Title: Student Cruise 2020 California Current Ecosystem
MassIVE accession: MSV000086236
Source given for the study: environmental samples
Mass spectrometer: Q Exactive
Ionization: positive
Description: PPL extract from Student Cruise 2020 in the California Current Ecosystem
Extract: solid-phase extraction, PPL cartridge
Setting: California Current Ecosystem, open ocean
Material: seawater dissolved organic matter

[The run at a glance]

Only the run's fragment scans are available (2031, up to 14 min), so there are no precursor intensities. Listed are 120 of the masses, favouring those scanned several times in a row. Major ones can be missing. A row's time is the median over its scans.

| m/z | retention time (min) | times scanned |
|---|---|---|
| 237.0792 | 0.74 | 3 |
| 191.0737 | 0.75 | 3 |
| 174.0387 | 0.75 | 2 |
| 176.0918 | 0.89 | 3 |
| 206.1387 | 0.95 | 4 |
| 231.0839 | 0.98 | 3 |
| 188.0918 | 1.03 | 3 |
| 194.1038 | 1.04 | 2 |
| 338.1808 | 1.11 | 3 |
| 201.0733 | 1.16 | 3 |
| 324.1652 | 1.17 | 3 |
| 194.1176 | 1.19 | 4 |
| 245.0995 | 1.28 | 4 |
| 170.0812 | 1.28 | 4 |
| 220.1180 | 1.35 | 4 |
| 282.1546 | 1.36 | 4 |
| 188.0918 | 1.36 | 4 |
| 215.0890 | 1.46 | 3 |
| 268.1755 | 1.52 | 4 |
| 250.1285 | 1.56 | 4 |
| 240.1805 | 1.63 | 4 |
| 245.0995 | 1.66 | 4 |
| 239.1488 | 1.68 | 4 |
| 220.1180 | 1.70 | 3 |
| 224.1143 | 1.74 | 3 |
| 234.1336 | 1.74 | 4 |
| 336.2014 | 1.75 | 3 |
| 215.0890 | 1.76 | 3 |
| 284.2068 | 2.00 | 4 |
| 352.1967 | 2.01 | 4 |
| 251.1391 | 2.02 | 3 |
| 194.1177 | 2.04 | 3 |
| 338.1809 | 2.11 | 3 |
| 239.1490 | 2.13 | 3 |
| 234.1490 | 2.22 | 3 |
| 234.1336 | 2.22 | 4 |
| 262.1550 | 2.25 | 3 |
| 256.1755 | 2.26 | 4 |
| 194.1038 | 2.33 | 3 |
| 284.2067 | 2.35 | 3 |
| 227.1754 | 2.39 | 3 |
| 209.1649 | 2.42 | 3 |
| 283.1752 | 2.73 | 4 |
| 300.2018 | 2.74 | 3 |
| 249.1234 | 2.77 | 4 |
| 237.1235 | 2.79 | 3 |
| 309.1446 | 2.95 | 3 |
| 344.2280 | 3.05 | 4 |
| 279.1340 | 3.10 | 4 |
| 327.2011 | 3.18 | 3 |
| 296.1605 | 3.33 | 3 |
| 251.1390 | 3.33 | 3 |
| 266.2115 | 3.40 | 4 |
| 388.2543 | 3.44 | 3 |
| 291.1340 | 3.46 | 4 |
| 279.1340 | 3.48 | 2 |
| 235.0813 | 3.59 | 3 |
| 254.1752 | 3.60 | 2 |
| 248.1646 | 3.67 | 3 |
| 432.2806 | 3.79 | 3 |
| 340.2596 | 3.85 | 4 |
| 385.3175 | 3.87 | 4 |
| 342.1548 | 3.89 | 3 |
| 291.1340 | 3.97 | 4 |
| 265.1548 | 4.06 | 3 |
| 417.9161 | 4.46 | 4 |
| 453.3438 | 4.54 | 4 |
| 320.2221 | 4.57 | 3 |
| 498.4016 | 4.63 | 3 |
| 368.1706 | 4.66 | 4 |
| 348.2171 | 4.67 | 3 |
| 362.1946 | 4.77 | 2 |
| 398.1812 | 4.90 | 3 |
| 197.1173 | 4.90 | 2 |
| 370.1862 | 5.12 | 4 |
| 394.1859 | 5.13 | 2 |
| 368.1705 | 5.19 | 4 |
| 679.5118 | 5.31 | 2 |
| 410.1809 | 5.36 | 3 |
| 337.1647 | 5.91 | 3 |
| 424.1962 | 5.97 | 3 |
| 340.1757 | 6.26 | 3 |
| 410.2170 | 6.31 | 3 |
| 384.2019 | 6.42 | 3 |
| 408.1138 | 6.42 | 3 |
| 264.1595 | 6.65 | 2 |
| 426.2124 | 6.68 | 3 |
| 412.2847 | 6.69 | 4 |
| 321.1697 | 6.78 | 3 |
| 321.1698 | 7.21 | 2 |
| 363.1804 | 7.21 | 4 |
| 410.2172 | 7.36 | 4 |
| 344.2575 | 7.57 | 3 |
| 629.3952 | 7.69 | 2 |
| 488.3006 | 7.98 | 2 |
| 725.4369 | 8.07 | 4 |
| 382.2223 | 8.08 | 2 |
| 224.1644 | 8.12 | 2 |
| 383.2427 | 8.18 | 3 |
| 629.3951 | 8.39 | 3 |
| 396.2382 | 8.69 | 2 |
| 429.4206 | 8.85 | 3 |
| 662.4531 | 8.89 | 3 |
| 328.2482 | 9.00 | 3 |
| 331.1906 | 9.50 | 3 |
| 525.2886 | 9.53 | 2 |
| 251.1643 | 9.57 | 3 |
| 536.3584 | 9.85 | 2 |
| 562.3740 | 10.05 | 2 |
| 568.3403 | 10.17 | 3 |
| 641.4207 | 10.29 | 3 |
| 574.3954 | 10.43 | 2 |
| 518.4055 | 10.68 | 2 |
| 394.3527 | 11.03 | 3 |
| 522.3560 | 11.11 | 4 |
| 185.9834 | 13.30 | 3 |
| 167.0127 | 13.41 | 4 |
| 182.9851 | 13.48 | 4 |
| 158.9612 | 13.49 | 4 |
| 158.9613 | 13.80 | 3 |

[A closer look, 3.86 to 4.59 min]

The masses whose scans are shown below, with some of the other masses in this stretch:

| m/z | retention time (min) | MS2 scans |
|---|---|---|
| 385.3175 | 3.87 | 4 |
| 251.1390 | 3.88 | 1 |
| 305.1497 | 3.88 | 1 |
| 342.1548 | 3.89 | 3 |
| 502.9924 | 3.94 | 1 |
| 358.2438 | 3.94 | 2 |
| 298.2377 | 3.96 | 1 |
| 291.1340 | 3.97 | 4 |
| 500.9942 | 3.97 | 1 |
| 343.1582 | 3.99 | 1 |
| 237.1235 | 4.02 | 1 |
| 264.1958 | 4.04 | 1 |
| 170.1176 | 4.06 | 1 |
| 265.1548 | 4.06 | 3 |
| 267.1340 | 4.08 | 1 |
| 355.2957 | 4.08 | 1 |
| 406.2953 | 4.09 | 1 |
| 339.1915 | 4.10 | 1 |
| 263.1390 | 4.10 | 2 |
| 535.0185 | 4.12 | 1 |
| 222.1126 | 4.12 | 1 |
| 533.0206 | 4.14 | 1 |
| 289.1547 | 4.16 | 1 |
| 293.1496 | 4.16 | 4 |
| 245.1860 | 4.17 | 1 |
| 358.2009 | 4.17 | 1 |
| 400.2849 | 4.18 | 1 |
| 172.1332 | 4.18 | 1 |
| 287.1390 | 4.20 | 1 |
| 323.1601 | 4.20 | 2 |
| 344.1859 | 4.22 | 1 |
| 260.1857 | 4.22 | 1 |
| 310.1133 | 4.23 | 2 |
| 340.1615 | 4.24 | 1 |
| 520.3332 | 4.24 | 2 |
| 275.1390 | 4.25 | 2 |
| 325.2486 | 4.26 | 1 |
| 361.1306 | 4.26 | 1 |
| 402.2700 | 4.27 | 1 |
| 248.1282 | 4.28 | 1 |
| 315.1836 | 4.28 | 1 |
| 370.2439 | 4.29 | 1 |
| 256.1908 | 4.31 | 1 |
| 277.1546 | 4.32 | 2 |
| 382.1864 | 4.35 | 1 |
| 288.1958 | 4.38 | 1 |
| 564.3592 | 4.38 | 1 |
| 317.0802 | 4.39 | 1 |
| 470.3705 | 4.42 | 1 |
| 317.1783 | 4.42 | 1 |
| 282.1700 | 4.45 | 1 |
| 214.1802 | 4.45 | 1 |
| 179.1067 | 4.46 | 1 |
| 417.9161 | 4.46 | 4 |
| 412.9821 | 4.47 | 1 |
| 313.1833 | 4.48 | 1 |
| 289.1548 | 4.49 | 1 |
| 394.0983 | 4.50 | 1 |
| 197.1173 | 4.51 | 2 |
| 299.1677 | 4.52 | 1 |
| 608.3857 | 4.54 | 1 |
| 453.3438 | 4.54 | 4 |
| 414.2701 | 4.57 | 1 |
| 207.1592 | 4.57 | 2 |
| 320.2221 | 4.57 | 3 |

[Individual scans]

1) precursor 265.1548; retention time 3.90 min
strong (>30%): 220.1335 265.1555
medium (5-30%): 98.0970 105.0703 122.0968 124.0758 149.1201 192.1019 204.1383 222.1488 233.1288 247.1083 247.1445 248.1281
Ion formula C14H21N2O3+; adduct and structure open. Confidence 0.99.
Peak assignments:
- 98.0970 C6H12N+
- 105.0703 C8H9+
- 122.0968 C8H12N+
- 124.0758 C7H10NO+
- 149.1201 C10H15N+•
- 192.1019 C11H14NO2+
- 204.1383 C13H18NO+
- 220.1335 C13H18NO2+
- 222.1488 C13H20NO2+
- 233.1288 C13H17N2O2+
- 247.1445 C14H19N2O2+
- 248.1281 C14H18NO3+
- 265.1555 C14H21N2O3+ (precursor)

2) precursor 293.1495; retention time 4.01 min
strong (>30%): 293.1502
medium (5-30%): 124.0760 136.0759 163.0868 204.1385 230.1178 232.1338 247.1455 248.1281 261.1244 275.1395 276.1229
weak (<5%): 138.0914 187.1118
Ion formula C15H21N2O4+; adduct and structure open. Confidence 0.99.
Structure candidates for C15H20N2O4 [M+H]+, most likely first:
- Epiderstatin, CC1CC(C)C(O)=NC1=CC(=O)CC1CC(=O)N=C(O)C1 (6%)
- Bripiodionen, CC(C)C1OC(=C2C(=O)C(CC(N)=O)N=C2O)C=CC1C (4%)
- something else (90%)
Peak assignments:
- 124.0760 C7H10NO+
- 136.0759 C8H10NO+
- 138.0914 C8H12NO+
- 163.0868 C9H11N2O+
- 187.1118 C13H15O+
- 204.1385 C13H18NO+
- 230.1178 C14H16NO2+
- 232.1338 C14H18NO2+
- 247.1455 C14H19N2O2+
- 248.1281 C14H18NO3+
- 261.1244 C14H17N2O3+
- 275.1395 C15H19N2O3+
- 293.1502 C15H21N2O4+ (precursor)

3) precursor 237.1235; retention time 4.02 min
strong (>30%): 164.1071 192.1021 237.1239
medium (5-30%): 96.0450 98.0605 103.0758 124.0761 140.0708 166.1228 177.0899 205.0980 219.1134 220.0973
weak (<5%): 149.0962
Ion formula C12H17N2O3+; adduct and structure open. Confidence 1.00.
Peak assignments:
- 96.0450 C5H6NO+
- 98.0605 C5H8NO+
- 103.0758 C5H11O2+
- 124.0761 C7H10NO+
- 140.0708 C7H10NO2+
- 149.0962 C10H13O+
- 164.1071 C10H14NO+
- 166.1228 C10H16NO+
- 192.1021 C11H14NO2+
- 205.0980 C11H13N2O2+
- 219.1134 C12H15N2O2+
- 220.0973 C12H14NO3+
- 237.1239 C12H17N2O3+ (precursor)

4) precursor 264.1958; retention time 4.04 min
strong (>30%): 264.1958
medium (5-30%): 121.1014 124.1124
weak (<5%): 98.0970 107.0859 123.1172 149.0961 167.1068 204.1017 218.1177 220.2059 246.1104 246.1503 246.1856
Ion formula C16H26NO2+; adduct and structure open. Confidence 1.00.
Peak assignments:
- 98.0970 C6H12N+
- 107.0859 C8H11+
- 121.1014 C9H13+
- 123.1172 C9H15+
- 124.1124 C8H14N+
- 149.0961 C10H13O+
- 167.1068 C10H15O2+
- 220.2059 C15H26N+
- 246.1856 C16H24NO+
- 264.1958 C16H26NO2+ (precursor)

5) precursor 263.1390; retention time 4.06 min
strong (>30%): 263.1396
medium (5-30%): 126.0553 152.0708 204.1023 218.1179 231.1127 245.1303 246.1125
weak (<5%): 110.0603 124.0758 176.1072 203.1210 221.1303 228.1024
Ion formula C14H19N2O3+; adduct and structure open. Confidence 0.99.
Peak assignments:
- 110.0603 C6H8NO+
- 124.0758 C7H10NO+
- 126.0553 C6H8NO2+
- 152.0708 C8H10NO2+
- 176.1072 C11H14NO+
- 204.1023 C12H14NO2+
- 218.1179 C13H16NO2+
- 228.1024 C14H14NO2+
- 231.1127 C13H15N2O2+
- 245.1303 C14H17N2O2+
- 246.1125 C14H16NO3+
- 263.1396 C14H19N2O3+ (precursor)

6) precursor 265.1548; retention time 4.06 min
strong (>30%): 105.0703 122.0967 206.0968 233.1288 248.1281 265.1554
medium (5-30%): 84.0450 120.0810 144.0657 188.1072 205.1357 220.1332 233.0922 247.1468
Ion formula C14H21N2O3+; adduct and structure open. Confidence 1.00.
Peak assignments:
- 84.0450 C4H6NO+
- 105.0703 C8H9+
- 120.0810 C8H10N+
- 122.0967 C8H12N+
- 144.0657 C6H10NO3+
- 188.1072 C12H14NO+
- 220.1332 C13H18NO2+
- 233.1288 C13H17N2O2+
- 248.1281 C14H18NO3+
- 265.1554 C14H21N2O3+ (precursor)

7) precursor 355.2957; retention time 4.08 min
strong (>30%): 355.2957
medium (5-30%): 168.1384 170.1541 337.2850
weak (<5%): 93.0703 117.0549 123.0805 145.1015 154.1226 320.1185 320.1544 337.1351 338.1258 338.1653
Ion formula C20H39N2O3+; adduct and structure open. Confidence 0.99.
Peak assignments:
- 93.0703 C7H9+
- 117.0549 C5H9O3+
- 123.0805 C8H11O+
- 145.1015 C11H13+
- 154.1226 C9H16NO+
- 168.1384 C10H18NO+
- 170.1541 C10H20NO+
- 337.2850 C20H37N2O2+
- 355.2957 C20H39N2O3+ (precursor)

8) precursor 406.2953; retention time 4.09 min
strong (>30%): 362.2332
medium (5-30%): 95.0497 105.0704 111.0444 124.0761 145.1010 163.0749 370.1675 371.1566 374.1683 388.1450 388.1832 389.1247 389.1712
Best ion formula, uncertain: C24H40NO4+. Confidence 0.87.
Peak assignments:
- 95.0497 C6H7O+
- 105.0704 C8H9+
- 111.0444 C6H7O2+
- 124.0761 C7H10NO+
- 145.1010 C11H13+
- 362.2332 C21H32NO4+

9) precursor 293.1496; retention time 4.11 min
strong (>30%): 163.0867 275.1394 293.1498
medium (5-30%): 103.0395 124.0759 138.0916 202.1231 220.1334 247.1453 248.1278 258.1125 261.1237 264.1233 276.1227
C15H21N2O4+; most likely C15H20N2O4 as [M+H]+. No structure assigned. Confidence 0.84.
Structure candidates for C15H20N2O4 [M+H]+, most likely first:
- Epiderstatin, CC1CC(C)C(O)=NC1=CC(=O)CC1CC(=O)N=C(O)C1 (16%)
- CC1(C)CC(=O)C(C(=N)CC2CC(=O)NC(=O)C2)=C(O)C1 (5%)
- something else (79%)
Peak assignments:
- 103.0395 C4H7O3+
- 124.0759 C7H10NO+
- 138.0916 C8H12NO+
- 163.0867 C9H11N2O+
- 202.1231 C13H16NO+
- 220.1334 C13H18NO2+
- 247.1453 C14H19N2O2+
- 258.1125 C15H16NO3+
- 261.1237 C14H17N2O3+
- 264.1233 C14H18NO4+
- 275.1394 C15H19N2O3+
- 293.1498 C15H21N2O4+ (precursor)

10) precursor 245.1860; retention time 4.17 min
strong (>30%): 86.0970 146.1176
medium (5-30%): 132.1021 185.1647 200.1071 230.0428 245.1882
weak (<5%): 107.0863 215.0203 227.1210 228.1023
C12H25N2O3+; most likely C12H24N2O3 as [M+H]+. No structure assigned. Confidence 0.95. Likely class: Carboxylic acids and derivatives.
Structure candidates for C12H24N2O3 [M+H]+, most likely first:
- COC(=O)C(CC(C)C)NC(=O)C(N)C(C)C (12%)
- something else (88%)
Peak assignments:
- 86.0970 C5H12N+
- 132.1021 C6H14NO2+
- 146.1176 C7H16NO2+
- 185.1647 C10H21N2O+
- 245.1882 C12H25N2O3+ (precursor)

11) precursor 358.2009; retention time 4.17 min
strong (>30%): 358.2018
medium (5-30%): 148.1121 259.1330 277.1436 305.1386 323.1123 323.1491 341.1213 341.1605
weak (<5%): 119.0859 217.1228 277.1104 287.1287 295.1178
Low-mass fragments fit 148.1121 C10H14N+, 119.0859 C9H11+. Formula: undetermined. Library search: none.

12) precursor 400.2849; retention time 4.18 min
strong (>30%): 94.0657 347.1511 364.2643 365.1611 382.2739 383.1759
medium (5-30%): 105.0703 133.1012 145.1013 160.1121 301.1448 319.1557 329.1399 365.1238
Precursor loses 2 H2O to 364.2643. Low-mass fragments fit 160.1121 C11H14N+, 145.1013 C11H13+, 105.0703 C8H9+, 94.0657 C6H8N+. Formula: undetermined. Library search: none.

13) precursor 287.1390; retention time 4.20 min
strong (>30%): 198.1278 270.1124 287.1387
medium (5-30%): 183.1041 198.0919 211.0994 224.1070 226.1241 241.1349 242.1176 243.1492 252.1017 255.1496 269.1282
C16H19N2O3+; most likely C16H18N2O3 as [M+H]+. No structure assigned.

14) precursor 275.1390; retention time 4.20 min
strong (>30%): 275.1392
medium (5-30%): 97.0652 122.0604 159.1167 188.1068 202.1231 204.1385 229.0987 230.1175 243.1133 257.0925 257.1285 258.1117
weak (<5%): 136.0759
Ion formula C15H19N2O3+; adduct and structure open. Confidence 0.98.
Peak assignments:
- 97.0652 C6H9O+
- 122.0604 C7H8NO+
- 136.0759 C8H10NO+
- 159.1167 C12H15+
- 188.1068 C12H14NO+
- 202.1231 C13H16NO+
- 204.1385 C13H18NO+
- 229.0987 C13H13N2O2+
- 230.1175 C14H16NO2+
- 243.1133 C14H15N2O2+
- 257.1285 C15H17N2O2+
- 275.1392 C15H19N2O3+ (precursor)

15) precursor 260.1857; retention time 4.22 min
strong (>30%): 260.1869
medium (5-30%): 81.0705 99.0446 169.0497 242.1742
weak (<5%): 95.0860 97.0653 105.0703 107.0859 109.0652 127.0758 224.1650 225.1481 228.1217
Ion formula C13H26NO4+; adduct and structure open. Confidence 0.99.
Peak assignments:
- 81.0705 C6H9+
- 95.0860 C7H11+
- 97.0653 C6H9O+
- 99.0446 C5H7O2+
- 105.0703 C8H9+
- 107.0859 C8H11+
- 109.0652 C7H9O+
- 127.0758 C7H11O2+
- 224.1650 C13H22NO2+
- 260.1869 C13H26NO4+ (precursor)

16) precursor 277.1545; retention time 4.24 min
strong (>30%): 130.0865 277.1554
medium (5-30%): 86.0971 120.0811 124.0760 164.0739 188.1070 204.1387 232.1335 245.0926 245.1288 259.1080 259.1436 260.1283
C15H21N2O3+; most likely C15H20N2O3 as [M+H]+. No structure assigned. Confidence 0.84.
Peak assignments:
- 86.0971 C5H12N+
- 120.0811 C8H10N+
- 124.0760 C7H10NO+
- 130.0865 C6H12NO2+
- 188.1070 C12H14NO+
- 204.1387 C13H18NO+
- 232.1335 C14H18NO2+
- 245.1288 C14H17N2O2+
- 260.1283 C15H18NO3+
- 277.1554 C15H21N2O3+ (precursor)

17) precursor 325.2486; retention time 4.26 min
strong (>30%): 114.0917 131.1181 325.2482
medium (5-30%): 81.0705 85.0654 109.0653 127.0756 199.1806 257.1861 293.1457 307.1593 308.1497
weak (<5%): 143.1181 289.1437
Ion formula C18H33N2O3+; adduct and structure open. Confidence 1.00.
Peak assignments:
- 81.0705 C6H9+
- 85.0654 C5H9O+
- 109.0653 C7H9O+
- 114.0917 C6H12NO+
- 127.0756 C7H11O2+
- 131.1181 C6H15N2O+
- 199.1806 C11H23N2O+
- 257.1861 C13H25N2O3+
- 325.2482 C18H33N2O3+ (precursor)

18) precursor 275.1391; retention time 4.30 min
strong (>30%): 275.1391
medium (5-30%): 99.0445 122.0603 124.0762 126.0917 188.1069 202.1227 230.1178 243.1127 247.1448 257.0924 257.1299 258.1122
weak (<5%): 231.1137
Ion formula C15H19N2O3+; adduct and structure open. Confidence 0.98.
Peak assignments:
- 99.0445 C5H7O2+
- 122.0603 C7H8NO+
- 124.0762 C7H10NO+
- 126.0917 C7H12NO+
- 188.1069 C12H14NO+
- 202.1227 C13H16NO+
- 230.1178 C14H16NO2+
- 231.1137 C13H15N2O2+
- 247.1448 C14H19N2O2+
- 257.1299 C15H17N2O2+
- 275.1391 C15H19N2O3+ (precursor)

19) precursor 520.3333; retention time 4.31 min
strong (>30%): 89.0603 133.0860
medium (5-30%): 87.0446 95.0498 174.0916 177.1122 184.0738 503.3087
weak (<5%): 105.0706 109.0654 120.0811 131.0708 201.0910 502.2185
C22H46O12, [M+NH4]+: undecaethylene glycol or an isomer (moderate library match). OCCOCCOCCOCCOCCOCCOCCOCCOCCOCCOCCO. Belongs to Organic oxygen compounds / Organooxygen compounds.
Peak assignments:
- 87.0446 C4H7O2+
- 89.0603 C4H9O2+
- 131.0708 C6H11O3+
- 177.1122 C8H17O4+
- 503.3087 C22H47O12+

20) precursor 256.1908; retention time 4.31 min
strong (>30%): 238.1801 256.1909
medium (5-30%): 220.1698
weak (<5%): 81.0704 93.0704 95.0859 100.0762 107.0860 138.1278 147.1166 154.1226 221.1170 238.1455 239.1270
Ion formula C14H26NO3+; adduct and structure open. Confidence 1.00.
Peak assignments:
- 81.0704 C6H9+
- 93.0704 C7H9+
- 95.0859 C7H11+
- 100.0762 C5H10NO+
- 107.0860 C8H11+
- 138.1278 C9H16N+
- 147.1166 C11H15+
- 154.1226 C9H16NO+
- 220.1698 C14H22NO+
- 238.1801 C14H24NO2+
- 256.1909 C14H26NO3+ (precursor)

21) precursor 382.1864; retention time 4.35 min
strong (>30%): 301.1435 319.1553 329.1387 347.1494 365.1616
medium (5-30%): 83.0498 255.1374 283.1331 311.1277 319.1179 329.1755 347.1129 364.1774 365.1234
Ion formula C19H28NO7+; adduct and structure open. Confidence 1.00.
Peak assignments:
- 83.0498 C5H7O+
- 283.1331 C18H19O3+
- 301.1435 C18H21O4+
- 319.1179 C17H19O6+
- 319.1553 C18H23O5+
- 329.1387 C19H21O5+
- 347.1494 C19H23O6+
- 364.1774 C19H26NO6+
- 365.1616 C19H25O7+

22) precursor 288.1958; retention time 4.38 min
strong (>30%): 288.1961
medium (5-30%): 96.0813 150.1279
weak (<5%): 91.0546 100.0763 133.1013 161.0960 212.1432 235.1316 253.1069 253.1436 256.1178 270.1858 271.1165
Ion formula C18H26NO2+; adduct and structure open. Confidence 0.98.
Peak assignments:
- 91.0546 C7H7+
- 96.0813 C6H10N+
- 100.0763 C5H10NO+
- 150.1279 C10H16N+
- 161.0960 C11H13O+
- 212.1432 C15H18N+
- 270.1858 C18H24NO+
- 288.1961 C18H26NO2+ (precursor)

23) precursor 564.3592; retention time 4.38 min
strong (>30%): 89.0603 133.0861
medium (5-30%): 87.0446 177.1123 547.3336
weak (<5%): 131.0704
[M+NH4]+ of dodecaethylene glycol (C24H50O13); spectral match. OCCOCCOCCOCCOCCOCCOCCOCCOCCOCCOCCOCCO. Compound class: Organic oxygen compounds / Organooxygen compounds.
Peak assignments:
- 87.0446 C4H7O2+
- 89.0603 C4H9O2+ (piece *CCOCCO)
- 131.0704 C6H11O3+
- 177.1123 C8H17O4+ (piece *CCOCCOCCOCCO)
- 547.3336 C24H51O13+

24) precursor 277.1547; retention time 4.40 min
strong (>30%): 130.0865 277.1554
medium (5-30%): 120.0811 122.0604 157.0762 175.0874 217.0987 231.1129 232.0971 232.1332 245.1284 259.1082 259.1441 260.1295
C15H21N2O3+; most likely C15H20N2O3 as [M+H]+. No structure assigned. Confidence 0.85.
Peak assignments:
- 120.0811 C8H10N+
- 122.0604 C7H8NO+
- 130.0865 C6H12NO2+
- 157.0762 C10H9N2+
- 175.0874 C10H11N2O+
- 217.0987 C12H13N2O2+
- 231.1129 C13H15N2O2+
- 232.0971 C13H14NO3+
- 232.1332 C14H18NO2+
- 245.1284 C14H17N2O2+
- 259.1441 C15H19N2O2+
- 260.1295 C15H18NO3+
- 277.1554 C15H21N2O3+ (precursor)

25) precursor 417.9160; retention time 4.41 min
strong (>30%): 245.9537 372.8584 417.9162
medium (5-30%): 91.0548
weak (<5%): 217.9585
Likely inorganic or metal-containing ion. Confidence 0.80.

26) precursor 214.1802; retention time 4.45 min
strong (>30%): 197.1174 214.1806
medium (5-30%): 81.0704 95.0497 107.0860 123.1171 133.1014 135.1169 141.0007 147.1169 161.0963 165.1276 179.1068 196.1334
Best ion formula, uncertain: C12H24NO2+.

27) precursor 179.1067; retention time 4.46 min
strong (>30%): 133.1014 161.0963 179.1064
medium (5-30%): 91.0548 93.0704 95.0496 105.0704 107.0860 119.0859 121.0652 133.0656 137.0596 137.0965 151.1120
Ion formula C11H15O2+; adduct and structure open. Confidence 1.00.
Peak assignments:
- 91.0548 C7H7+
- 93.0704 C7H9+
- 95.0496 C6H7O+
- 105.0704 C8H9+
- 107.0860 C8H11+
- 119.0859 C9H11+
- 121.0652 C8H9O+
- 133.0656 C9H9O+
- 137.0596 C8H9O2+
- 137.0965 C9H13O+
- 151.1120 C10H15O+
- 161.0963 C11H13O+
- 179.1064 C11H15O2+ (precursor)

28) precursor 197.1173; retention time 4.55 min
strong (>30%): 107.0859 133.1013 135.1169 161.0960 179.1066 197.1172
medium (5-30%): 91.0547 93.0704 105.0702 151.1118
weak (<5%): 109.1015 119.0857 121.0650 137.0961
[M+H]+ of Loliolide (C11H16O3); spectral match. CC1(C)CC(O)CC2(C)OC(=O)C=C12. Class: Organoheterocyclic compounds / Benzofurans.
Peak assignments:
- 91.0547 C7H7+
- 93.0704 C7H9+
- 105.0702 C8H9+
- 107.0859 C8H11+
- 109.1015 C8H13+
- 119.0857 C9H11+
- 121.0650 C8H9O+
- 135.1169 C10H15+
- 137.0961 C9H13O+
- 151.1118 C10H15O+
- 161.0960 C11H13O+
- 179.1066 C11H15O2+
- 197.1172 C11H17O3+ (precursor)

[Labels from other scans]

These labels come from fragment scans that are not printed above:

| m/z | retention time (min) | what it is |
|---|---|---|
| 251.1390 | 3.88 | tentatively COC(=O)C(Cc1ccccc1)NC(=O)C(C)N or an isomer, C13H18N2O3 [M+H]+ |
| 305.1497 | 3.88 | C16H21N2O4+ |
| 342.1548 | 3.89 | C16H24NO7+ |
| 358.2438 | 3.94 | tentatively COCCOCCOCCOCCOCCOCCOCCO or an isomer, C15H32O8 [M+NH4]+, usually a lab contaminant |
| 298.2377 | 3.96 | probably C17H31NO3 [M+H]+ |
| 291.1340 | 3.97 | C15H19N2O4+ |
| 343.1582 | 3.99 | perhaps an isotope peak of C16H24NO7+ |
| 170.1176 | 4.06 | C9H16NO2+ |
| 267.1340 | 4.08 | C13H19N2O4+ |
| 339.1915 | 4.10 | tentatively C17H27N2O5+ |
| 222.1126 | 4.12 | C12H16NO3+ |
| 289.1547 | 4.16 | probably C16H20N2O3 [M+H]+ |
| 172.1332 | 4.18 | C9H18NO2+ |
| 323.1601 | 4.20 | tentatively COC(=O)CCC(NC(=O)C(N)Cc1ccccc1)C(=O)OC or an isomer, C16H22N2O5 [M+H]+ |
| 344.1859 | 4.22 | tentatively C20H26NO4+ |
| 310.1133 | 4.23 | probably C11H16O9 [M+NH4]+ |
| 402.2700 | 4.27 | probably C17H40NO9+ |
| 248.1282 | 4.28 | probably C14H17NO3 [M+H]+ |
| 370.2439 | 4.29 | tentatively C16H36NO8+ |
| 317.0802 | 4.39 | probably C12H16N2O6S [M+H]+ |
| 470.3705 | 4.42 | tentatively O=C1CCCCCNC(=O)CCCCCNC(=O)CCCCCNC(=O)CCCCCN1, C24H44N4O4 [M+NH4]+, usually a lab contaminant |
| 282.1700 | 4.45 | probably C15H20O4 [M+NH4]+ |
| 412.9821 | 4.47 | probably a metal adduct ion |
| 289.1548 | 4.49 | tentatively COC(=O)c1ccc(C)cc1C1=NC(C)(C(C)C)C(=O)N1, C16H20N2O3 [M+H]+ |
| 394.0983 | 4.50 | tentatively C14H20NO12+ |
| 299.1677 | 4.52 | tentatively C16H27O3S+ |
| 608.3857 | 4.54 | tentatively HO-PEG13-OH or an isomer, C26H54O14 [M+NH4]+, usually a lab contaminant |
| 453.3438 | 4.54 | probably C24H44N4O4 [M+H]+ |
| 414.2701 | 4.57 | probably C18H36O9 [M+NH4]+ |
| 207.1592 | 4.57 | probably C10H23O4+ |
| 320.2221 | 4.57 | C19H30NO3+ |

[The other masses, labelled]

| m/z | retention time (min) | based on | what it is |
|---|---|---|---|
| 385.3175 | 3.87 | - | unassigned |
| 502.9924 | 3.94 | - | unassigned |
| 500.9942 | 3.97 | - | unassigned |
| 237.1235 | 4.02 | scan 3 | C12H17N2O3+ |
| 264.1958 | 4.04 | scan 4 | C16H26NO2+ |
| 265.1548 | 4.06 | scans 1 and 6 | C14H21N2O3+ |
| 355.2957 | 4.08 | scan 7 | C20H39N2O3+ |
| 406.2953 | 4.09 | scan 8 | tentatively C24H40NO4+ |
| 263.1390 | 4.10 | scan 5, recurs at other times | C14H19N2O3+ (perhaps background, or a peak's tail) |
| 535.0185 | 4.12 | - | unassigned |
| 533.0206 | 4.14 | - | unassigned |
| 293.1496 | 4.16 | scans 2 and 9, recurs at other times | probably C15H20N2O4 [M+H]+ (perhaps background, or a peak's tail) |
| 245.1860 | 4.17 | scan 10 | probably C12H24N2O3 [M+H]+ |
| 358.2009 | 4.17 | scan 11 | unassigned |
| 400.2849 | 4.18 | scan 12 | unassigned |
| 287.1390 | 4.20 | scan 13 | probably C16H18N2O3 [M+H]+ |
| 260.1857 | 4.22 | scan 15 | C13H26NO4+ |
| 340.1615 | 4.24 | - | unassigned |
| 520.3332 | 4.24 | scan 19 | tentatively undecaethylene glycol or an isomer, C22H46O12 [M+NH4]+, usually a lab contaminant |
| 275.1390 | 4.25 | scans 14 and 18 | C15H19N2O3+ |
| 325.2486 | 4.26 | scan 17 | C18H33N2O3+ |
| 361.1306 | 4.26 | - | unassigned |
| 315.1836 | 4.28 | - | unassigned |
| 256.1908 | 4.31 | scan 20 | C14H26NO3+ |
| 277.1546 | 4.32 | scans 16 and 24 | probably C15H20N2O3 [M+H]+ |
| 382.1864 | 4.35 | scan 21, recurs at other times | C19H28NO7+ (perhaps background, or a peak's tail) |
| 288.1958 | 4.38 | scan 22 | C18H26NO2+ |
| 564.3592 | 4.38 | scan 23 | putatively dodecaethylene glycol, C24H50O13 [M+NH4]+, usually a lab contaminant |
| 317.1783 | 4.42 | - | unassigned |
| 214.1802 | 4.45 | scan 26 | tentatively C12H24NO2+ |
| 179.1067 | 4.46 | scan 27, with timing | probably [M+H-H2O]+ of the molecule that gives 197.1173 (putatively Loliolide) |
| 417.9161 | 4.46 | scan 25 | probably an inorganic or metal-containing ion |
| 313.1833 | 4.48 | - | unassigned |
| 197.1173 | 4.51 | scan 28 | putatively Loliolide, C11H16O3 [M+H]+ |

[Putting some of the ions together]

- At 4.51 min, 2 masses probably come from one molecule, putatively Loliolide (C11H16O3): 197.1173 [M+H]+ and 179.1067 [M+H-H2O]+.